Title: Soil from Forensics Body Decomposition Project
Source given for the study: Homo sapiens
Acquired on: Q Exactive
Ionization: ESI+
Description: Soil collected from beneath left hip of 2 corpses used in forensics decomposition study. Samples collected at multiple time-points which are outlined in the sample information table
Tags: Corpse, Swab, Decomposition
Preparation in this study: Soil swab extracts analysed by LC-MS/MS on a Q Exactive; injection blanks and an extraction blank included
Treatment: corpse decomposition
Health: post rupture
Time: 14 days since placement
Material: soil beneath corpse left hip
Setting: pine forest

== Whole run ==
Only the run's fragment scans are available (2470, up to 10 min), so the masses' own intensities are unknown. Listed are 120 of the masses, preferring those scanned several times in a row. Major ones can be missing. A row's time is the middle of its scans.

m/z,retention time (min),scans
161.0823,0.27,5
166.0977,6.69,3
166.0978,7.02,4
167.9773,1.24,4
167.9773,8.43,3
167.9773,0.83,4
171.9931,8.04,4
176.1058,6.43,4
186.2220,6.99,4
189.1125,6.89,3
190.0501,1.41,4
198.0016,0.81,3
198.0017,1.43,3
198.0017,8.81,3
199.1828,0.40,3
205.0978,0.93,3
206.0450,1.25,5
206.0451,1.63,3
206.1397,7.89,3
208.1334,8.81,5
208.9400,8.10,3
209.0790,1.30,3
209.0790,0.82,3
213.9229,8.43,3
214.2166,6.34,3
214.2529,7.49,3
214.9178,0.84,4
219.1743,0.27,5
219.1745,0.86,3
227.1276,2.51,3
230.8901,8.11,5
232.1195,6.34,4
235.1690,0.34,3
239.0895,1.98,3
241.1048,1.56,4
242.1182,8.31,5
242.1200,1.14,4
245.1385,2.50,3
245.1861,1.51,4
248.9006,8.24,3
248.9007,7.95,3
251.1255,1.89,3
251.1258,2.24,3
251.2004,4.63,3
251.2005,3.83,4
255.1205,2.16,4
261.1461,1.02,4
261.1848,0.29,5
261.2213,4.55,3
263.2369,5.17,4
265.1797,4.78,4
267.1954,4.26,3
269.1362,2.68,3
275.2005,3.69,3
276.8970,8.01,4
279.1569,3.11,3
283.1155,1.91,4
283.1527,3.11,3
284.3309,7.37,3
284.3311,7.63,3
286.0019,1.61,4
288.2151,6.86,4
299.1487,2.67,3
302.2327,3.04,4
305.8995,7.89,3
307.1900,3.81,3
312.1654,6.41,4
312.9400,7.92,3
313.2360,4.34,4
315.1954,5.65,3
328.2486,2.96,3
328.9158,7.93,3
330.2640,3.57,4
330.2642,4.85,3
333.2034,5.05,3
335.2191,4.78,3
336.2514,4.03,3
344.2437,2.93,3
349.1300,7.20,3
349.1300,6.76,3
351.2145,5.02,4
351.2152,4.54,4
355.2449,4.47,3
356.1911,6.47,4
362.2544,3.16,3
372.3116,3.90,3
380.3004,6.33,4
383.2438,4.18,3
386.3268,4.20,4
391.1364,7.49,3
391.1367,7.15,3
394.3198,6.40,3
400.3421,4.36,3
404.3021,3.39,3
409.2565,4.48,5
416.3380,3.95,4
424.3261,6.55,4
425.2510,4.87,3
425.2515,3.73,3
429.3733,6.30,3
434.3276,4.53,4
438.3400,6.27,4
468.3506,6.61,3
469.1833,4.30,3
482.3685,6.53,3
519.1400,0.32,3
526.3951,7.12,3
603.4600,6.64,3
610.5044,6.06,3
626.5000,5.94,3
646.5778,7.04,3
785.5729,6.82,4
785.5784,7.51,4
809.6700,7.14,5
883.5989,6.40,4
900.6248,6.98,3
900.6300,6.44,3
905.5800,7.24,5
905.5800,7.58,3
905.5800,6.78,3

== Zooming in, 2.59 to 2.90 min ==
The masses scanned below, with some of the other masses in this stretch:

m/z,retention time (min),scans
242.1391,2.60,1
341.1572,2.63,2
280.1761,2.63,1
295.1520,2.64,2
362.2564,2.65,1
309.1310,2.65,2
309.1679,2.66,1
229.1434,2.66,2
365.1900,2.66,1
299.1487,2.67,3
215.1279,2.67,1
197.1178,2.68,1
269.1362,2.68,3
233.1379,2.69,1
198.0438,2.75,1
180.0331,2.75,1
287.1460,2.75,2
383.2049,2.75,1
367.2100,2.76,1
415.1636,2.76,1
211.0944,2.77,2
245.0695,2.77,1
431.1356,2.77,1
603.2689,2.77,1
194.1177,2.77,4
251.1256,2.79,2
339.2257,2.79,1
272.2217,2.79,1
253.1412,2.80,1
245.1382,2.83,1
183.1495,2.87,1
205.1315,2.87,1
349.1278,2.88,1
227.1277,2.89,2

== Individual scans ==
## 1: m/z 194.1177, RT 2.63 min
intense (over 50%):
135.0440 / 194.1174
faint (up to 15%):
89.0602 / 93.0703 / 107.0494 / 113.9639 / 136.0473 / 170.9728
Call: Ion formula C11H16NO2+; adduct and structure open. (p = 0.99)

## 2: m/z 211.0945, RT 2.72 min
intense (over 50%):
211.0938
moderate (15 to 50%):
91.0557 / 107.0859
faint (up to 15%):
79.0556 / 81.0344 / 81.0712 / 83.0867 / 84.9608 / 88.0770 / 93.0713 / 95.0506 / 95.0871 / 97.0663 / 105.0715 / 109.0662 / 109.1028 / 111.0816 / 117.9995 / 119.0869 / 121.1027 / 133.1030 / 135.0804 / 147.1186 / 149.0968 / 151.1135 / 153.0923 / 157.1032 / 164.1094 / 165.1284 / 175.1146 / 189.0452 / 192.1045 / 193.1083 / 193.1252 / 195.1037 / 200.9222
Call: Best ion formula, uncertain: C9H16NaO4+. This scan alone may not settle the call.

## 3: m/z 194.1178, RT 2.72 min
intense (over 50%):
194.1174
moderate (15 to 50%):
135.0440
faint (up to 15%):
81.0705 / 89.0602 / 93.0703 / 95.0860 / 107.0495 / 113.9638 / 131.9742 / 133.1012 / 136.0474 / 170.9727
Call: Ion formula C11H16NO2+; adduct and structure open. (p = 0.99)

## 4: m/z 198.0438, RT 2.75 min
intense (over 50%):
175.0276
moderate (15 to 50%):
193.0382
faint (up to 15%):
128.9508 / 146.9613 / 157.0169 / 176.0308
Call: Likely metal adduct ion. (p = 0.65)

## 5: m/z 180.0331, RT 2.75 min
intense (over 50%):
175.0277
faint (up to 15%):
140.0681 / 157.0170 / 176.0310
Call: Reads as calcium adduct ion (CaC7H10NO2+). (p = 0.60)

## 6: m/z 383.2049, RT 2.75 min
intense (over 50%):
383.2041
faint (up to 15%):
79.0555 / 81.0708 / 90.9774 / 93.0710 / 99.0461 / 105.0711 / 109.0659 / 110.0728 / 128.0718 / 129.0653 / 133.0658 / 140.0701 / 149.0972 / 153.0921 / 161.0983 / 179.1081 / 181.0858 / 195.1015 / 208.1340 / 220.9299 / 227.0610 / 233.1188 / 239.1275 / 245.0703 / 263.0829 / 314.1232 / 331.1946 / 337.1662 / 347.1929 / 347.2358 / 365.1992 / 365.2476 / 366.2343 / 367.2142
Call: Low-mass fragments fit 149.0972 C10H13O+, 128.0718 C6H10NO2+, 109.0659 C7H9O+, 105.0711 C8H9+, 81.0708 C6H9+.

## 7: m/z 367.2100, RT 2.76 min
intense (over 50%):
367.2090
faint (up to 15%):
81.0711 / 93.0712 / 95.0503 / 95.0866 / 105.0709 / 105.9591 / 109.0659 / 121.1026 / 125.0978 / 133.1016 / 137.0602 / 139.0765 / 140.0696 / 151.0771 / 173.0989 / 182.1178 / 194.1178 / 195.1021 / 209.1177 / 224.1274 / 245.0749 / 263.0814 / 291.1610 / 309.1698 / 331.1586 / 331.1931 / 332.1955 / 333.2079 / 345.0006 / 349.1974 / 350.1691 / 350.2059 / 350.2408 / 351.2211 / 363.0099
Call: Best ion formula, uncertain: C18H32NaO6+. The call may need more than this one scan.

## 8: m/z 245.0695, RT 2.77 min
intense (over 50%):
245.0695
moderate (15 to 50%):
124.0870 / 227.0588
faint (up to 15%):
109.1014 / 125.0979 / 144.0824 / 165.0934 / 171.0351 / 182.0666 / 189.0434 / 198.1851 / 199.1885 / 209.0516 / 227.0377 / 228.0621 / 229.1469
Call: Mass differences fit H2O to 227.0588. Low-mass fragments fit 109.1014 C8H13+. Ranked ion formulas (unconfirmed): C8H13N4O3S+ 0.43.

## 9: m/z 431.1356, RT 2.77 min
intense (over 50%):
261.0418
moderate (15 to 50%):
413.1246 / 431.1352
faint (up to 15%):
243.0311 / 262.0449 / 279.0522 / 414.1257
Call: Mass differences fit H2O to 413.1246. Ranked ion formulas (unconfirmed): C23H19N4O5+ 0.53.

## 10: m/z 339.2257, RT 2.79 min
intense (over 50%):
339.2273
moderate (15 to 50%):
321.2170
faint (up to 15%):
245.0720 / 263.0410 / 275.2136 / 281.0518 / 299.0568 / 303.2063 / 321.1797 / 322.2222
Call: Mass differences fit H2O to 321.2170, 2 H2O to 303.2063. Ranked ion formulas (unconfirmed): C18H31N2O4+ 0.65. Top candidate: [M+H]+ of C18H30N2O4. If C18H31N2O4+: peaks explained: 321.2170 C18H29N2O3+, 303.2063 C18H27N2O2+.

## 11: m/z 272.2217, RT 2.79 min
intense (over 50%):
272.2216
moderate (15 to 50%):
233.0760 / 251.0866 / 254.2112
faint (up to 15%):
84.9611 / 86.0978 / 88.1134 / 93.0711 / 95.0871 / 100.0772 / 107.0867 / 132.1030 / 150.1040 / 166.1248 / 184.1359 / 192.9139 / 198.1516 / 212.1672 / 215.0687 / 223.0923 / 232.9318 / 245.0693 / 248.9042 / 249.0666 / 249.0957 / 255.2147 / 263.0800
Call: Mass differences fit H2O to 254.2112. Ion formula C15H30NO3+; adduct and structure open. This scan alone may not settle the call.

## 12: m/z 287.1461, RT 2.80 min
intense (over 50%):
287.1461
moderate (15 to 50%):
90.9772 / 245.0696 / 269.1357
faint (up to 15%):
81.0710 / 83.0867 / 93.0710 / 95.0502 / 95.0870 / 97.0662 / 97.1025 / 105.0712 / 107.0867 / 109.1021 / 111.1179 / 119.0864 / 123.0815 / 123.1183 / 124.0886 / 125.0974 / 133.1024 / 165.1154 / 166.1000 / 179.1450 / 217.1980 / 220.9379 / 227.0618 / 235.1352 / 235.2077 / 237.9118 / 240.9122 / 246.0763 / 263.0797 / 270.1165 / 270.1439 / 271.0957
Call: Mass differences fit H2O to 269.1357. Low-mass fragments fit 125.0974 C8H13O+, 111.1179 C8H15+, 109.1021 C8H13+, 107.0867 C8H11+, 83.0867 C6H11+.

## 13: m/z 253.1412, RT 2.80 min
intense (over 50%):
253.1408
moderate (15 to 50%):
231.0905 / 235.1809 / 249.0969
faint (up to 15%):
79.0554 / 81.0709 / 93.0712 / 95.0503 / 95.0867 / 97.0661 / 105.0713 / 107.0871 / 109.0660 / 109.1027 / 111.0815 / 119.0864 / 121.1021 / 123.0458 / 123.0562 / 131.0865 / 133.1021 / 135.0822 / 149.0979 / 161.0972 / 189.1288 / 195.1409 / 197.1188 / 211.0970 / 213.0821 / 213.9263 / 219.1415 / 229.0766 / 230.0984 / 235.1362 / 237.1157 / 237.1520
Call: Best ion formula, uncertain: C12H22NaO4+. Another ion of the same compound would help confirm this.

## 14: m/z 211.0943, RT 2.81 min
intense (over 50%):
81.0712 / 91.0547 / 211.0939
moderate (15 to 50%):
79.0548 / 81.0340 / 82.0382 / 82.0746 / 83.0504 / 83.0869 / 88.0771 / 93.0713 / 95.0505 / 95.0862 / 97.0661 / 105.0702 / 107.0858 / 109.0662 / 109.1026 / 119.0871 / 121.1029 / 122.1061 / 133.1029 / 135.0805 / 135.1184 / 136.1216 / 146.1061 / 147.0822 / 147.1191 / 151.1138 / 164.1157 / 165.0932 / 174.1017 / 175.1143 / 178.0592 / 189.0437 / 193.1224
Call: Best ion formula, uncertain: C9H16NaO4+. This scan alone may not settle the call.

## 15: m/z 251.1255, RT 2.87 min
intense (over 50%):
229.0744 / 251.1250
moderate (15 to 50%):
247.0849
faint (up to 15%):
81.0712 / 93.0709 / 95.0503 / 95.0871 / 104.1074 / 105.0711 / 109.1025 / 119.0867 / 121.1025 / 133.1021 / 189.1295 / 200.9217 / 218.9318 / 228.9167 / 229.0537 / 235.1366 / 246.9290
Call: Best ion formula, uncertain: C12H20NaO4+. This scan alone may not settle the call. Some main peaks are unassigned, so the spectrum may be mixed.

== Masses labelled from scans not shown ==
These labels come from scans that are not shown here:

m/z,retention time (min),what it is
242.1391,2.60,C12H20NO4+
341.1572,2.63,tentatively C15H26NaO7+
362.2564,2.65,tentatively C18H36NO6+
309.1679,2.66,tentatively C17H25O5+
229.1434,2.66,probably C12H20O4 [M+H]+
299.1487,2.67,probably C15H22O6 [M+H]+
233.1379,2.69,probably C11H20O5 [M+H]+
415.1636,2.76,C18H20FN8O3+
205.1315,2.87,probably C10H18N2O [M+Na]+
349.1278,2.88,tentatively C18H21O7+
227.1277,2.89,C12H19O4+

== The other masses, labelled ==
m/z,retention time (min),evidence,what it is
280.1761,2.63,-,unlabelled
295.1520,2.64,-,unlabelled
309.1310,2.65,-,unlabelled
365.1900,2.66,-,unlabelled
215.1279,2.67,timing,probably [M+H-H2O]+ of the molecule that gives 233.1379 (C11H20O5)
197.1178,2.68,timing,probably [M+H-2H2O]+ of the molecule that gives 233.1379 (C11H20O5)
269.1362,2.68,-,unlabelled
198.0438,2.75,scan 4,probably a metal adduct ion
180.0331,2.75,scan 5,probably a calcium adduct ion
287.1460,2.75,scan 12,unlabelled
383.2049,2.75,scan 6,unlabelled
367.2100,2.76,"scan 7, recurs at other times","tentatively C18H32NaO6+ (perhaps background, or a peak's tail)"
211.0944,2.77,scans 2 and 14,tentatively C9H16NaO4+
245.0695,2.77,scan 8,unlabelled
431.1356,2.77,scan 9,unlabelled
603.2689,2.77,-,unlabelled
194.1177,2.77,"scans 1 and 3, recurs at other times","C11H16NO2+ (perhaps background, or a peak's tail)"
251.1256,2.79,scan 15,tentatively C12H20NaO4+ (the spectrum may be mixed)
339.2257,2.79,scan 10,unlabelled
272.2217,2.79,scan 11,probably C15H30NO3+
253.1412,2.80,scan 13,tentatively C12H22NaO4+
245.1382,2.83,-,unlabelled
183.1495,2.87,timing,probably [M+H]+ of the molecule that gives 205.1315 (C10H18N2O)

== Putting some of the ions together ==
- At 2.69 min, 3 masses probably come from one molecule, C11H20O5: 233.1379 [M+H]+, 215.1279 [M+H-H2O]+ and 197.1178 [M+H-2H2O]+.
- At 2.87 min, 2 masses probably come from one molecule, C10H18N2O: 205.1315 [M+Na]+ and 183.1495 [M+H]+.